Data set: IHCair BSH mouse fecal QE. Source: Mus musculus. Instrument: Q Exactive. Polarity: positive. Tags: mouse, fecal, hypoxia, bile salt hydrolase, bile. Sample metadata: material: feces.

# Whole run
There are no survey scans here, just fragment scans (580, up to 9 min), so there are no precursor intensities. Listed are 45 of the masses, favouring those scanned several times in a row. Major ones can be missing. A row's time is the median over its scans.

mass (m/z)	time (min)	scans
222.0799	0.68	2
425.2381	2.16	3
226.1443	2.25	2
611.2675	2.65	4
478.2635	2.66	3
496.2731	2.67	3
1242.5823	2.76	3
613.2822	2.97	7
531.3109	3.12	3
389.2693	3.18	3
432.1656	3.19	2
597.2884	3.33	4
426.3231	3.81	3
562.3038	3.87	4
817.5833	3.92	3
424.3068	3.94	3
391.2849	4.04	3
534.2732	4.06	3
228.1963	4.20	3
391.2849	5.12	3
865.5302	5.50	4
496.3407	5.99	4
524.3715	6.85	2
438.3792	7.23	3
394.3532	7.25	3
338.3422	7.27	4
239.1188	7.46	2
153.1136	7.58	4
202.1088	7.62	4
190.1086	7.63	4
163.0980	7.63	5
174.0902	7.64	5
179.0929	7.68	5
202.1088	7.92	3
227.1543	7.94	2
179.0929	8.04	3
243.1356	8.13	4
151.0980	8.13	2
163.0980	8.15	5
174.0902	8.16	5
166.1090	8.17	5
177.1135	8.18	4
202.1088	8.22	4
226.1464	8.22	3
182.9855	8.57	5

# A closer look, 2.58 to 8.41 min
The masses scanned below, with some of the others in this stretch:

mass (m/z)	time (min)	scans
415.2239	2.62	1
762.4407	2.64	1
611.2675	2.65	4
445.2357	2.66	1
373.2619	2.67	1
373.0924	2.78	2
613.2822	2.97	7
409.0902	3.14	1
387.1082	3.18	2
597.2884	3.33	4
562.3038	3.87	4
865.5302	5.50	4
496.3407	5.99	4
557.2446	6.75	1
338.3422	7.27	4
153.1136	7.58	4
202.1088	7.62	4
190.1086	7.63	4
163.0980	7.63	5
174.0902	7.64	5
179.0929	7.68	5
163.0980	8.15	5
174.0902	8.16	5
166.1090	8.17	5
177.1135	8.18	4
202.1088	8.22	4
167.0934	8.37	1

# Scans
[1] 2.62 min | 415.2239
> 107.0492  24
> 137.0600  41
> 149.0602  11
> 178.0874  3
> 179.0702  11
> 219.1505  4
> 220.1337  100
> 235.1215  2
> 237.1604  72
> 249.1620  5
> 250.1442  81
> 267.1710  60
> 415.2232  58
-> Likely formula C23H30N2O5 ([M+H]+, ion C23H31N2O5+). Class: Phenols.
Peak formulas, by exact mass: 415.2232 C23H31N2O5+ precursor; 267.1710 C14H23N2O3+ loss of C9H8O2; 250.1442 C14H20NO3+ loss of C9H11NO2; 237.1604 C13H21N2O2+ loss of C10H10O3; 220.1337 C13H18NO2+ loss of C10H13NO3; 219.1505 C13H19N2O+ loss of C10H12O4; 179.0702 C10H11O3+; 149.0602 C9H9O2+; 137.0600 C8H9O2+; 107.0492 C7H7O+
Ranked candidates for C23H30N2O5 [M+H]+: COc1cc(CCC(=O)NCCCCNC(=O)CCc2ccc(O)cc2)ccc1O (in silico), p=20%; something else, p=80%

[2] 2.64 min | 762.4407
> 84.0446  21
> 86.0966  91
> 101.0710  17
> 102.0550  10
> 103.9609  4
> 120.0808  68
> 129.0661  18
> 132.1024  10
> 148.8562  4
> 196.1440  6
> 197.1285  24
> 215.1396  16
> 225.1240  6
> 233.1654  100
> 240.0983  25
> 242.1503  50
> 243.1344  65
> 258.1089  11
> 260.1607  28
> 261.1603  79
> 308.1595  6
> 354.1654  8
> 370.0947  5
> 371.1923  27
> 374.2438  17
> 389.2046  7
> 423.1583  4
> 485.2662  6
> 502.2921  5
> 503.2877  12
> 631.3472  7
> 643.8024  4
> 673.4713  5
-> Likely formula C37H59N7O10 ([M+H]+, ion C37H60N7O10+).
Peak formulas, by exact mass: 502.2921 C27H40N3O6+; 485.2662 C27H37N2O6+; 389.2046 C16H29N4O7+; 374.2438 C21H32N3O3+; 261.1603 C15H21N2O2+; 260.1607 C11H22N3O4+; 258.1089 C10H16N3O5+; 243.1344 C11H19N2O4+; 242.1503 C11H20N3O3+; 240.0983 C10H14N3O4+; 233.1654 C14H21N2O+; 225.1240 C11H17N2O3+; 215.1396 C10H19N2O3+; 197.1285 C10H17N2O2+; 196.1440 C10H18N3O+; 132.1024 C6H14NO2+; 129.0661 C5H9N2O2+; 120.0808 C8H10N+; 102.0550 C4H8NO2+; 101.0710 C4H9N2O+; 86.0966 C5H12N+; 84.0446 C4H6NO+

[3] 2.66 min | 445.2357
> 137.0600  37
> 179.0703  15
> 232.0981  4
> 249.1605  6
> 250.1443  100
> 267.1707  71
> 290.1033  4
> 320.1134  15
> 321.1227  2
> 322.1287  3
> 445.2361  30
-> Likely formula C24H32N2O6 ([M+H]+, ion C24H33N2O6+). Class: Phenols.
Peak formulas, by exact mass: 445.2361 C24H33N2O6+ precursor; 320.1134 C16H18NO6+ loss of C8H15N; 267.1707 C14H23N2O3+ loss of C10H10O3; 250.1443 C14H20NO3+ loss of C10H13NO3; 249.1605 C14H21N2O2+ loss of C10H12O4; 232.0981 C13H14NO3+; 179.0703 C10H11O3+; 137.0600 C8H9O2+
Ranked candidates for C24H32N2O6 [M+H]+: JBIR-94, COc1cc(CCC(=O)NCCCCNC(=O)CCc2ccc(O)c(OC)c2)ccc1O, p=50%; COc1ccc(CCC(=O)NCCCCNC(=O)CCc2ccc(OC)c(O)c2)cc1O (in silico), p=5%; something else, p=45%

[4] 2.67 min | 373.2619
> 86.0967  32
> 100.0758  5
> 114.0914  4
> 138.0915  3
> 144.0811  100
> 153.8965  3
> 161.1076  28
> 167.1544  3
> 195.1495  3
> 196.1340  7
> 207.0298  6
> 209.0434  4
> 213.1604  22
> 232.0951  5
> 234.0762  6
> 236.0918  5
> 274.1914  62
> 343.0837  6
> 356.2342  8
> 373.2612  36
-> Likely formula C21H32N4O2 ([M+H]+, ion C21H33N4O2+). Class: Carboxylic acids and derivatives.
Peak formulas, by exact mass: 373.2612 C21H33N4O2+ precursor; 356.2342 C21H30N3O2+ loss of NH3; 274.1914 C16H24N3O+ loss of C5H9NO; 213.1604 C11H21N2O2+ loss of C10H12N2; 196.1340 C11H18NO2+ loss of C10H15N3; 161.1076 C10H13N2+; 144.0811 C10H10N+; 100.0758 C5H10NO+; 86.0967 C5H12N+

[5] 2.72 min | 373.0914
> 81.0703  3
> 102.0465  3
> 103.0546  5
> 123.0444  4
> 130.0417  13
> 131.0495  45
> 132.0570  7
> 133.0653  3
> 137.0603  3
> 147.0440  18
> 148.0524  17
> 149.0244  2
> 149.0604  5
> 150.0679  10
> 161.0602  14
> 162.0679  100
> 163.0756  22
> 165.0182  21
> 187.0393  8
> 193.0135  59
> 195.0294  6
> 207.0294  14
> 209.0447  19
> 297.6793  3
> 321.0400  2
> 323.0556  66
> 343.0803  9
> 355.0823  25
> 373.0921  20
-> Level 3: related to the [M+H]+ ion of Cleomiscosin A, COc1cc(C2Oc3c(OC)cc4ccc(=O)oc4c3OC2CO)ccc1O, with -CH2 (-14.0157 Da). Likely C19H16O8, observed as [M+H]+. Most simply one CH2 fewer (demethylated form or lower homolog), position undetermined. The link is tentative.
Peak formulas, by exact mass: 373.0921 C19H17O8+ precursor; 355.0823 C19H15O7+ loss of H2O; 343.0803 C18H15O7+ loss of CH2O; 323.0556 C18H11O6+; 209.0447 C10H9O5+ loss of C9H8O3; 207.0294 C10H7O5+ loss of C9H10O3; 195.0294 C9H7O5+ loss of C10H10O3; 193.0135 C9H5O5+ loss of C10H12O3; 165.0182 C8H5O4+; 163.0756 C10H11O2+; 162.0679 C10H10O2+•; 161.0602 C10H9O2+; 149.0604 C9H9O2+; 149.0244 C8H5O3+; 148.0524 C9H8O2+•; 147.0440 C9H7O2+; 137.0603 C8H9O2+; 133.0653 C9H9O+; 131.0495 C9H7O+; 130.0417 C9H6O+•; 123.0444 C7H7O2+; 103.0546 C8H7+

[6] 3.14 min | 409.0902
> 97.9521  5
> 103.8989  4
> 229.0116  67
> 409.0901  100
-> Likely formula C20H18O8 ([M+Na]+, ion C20H18NaO8+). Class: Coumarinolignans.
Peak formulas, by exact mass: 409.0901 C20H18NaO8+ precursor; 229.0116 C10H6NaO5+ loss of C10H12O3

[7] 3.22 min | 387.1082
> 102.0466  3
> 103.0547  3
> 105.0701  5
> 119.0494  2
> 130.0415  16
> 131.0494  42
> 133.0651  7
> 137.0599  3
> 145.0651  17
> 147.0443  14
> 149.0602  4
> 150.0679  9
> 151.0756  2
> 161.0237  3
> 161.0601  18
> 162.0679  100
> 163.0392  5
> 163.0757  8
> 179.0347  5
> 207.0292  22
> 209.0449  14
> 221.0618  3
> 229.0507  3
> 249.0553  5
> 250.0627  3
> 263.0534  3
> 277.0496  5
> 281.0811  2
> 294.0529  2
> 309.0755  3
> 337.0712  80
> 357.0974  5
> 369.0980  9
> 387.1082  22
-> Elutes with scan 6, and together they fit one molecule, C20H18O8, as [M+Na]+ there and [M+H]+ here. Neutral formula C20H18O8 ([M+H]+); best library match Cleomiscosin A, SMILES O(C)c1cc(C2Oc3c(OC)cc4ccc(=O)oc4c3OC2CO)ccc1O. Belongs to Coumarinolignans.
Peak formulas, by exact mass: 387.1082 C20H19O8+ precursor; 369.0980 C20H17O7+ loss of H2O; 357.0974 C19H17O7+ loss of CH2O; 337.0712 C19H13O6+; 309.0755 C18H13O5+ loss of C2H6O3; 281.0811 C17H13O4+ loss of C3H6O4; 277.0496 C17H9O4+; 249.0553 C16H9O3+ loss of C4H10O5; 229.0507 C13H9O4+ loss of C7H10O4; 209.0449 C10H9O5+ loss of C10H10O3; 207.0292 C10H7O5+ loss of C10H12O3; 179.0347 C9H7O4+; 163.0757 C10H11O2+; 163.0392 C9H7O3+; 162.0679 C10H10O2+•; 161.0601 C10H9O2+; 161.0237 C9H5O3+; 151.0756 C9H11O2+; 149.0602 C9H9O2+; 147.0443 C9H7O2+; 145.0651 C10H9O+; 137.0599 C8H9O2+; 133.0651 C9H9O+; 131.0494 C9H7O+; 130.0415 C9H6O+•; 119.0494 C8H7O+; 105.0701 C8H9+

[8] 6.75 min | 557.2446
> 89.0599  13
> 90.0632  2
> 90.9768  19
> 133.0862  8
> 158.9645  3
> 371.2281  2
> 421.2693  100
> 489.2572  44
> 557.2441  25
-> By mass alone: 133.0862 C6H13O3+, 89.0599 C4H9O2+. Formula: undetermined. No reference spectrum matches.

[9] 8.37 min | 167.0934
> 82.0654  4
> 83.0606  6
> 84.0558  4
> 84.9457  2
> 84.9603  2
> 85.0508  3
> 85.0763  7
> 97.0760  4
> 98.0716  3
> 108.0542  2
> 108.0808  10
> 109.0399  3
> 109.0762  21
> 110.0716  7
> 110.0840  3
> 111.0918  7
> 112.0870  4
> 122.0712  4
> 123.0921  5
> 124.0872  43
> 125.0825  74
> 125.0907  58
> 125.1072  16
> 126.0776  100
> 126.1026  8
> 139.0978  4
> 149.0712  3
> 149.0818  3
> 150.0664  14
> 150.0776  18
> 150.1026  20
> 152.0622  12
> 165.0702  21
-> Neutral losses: NH3 to 150.0664, C2H2O to 125.0825, HNCO to 124.0872. By mass alone: 125.0825 C5H9N4+, 124.0872 C6H10N3+, 111.0918 C6H11N2+, 110.0716 C5H8N3+, 109.0762 C6H9N2+, 108.0808 C7H10N+, 85.0763 C4H9N2+, 83.0606 C4H7N2+. Formula: undetermined. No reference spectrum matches.

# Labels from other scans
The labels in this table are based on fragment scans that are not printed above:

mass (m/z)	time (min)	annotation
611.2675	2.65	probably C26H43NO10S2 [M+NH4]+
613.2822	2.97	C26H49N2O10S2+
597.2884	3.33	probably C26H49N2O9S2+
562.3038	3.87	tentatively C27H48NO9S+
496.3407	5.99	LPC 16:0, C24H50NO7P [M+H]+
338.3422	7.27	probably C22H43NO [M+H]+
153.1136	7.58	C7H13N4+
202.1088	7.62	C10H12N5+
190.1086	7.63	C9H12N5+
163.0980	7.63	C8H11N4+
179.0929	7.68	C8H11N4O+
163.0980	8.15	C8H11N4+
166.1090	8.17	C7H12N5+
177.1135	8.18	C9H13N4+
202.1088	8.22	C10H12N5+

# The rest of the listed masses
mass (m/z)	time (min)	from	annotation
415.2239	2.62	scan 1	probably C23H30N2O5 [M+H]+
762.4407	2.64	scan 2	probably C37H59N7O10 [M+H]+
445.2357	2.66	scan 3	probably C24H32N2O6 [M+H]+
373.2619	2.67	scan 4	probably C21H32N4O2 [M+H]+
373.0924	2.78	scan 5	probably C19H16O8 [M+H]+
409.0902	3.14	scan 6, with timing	probably [M+Na]+ of the molecule that gives 387.1082 (putatively Cleomiscosin A)
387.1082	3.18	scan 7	putatively Cleomiscosin A, C20H18O8 [M+H]+
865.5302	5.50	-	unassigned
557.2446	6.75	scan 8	unassigned
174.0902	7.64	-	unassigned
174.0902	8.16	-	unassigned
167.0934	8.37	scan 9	unassigned

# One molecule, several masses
- At 3.18 min, 2 masses probably come from one molecule, putatively Cleomiscosin A (C20H18O8): 387.1082 [M+H]+ and 409.0902 [M+Na]+.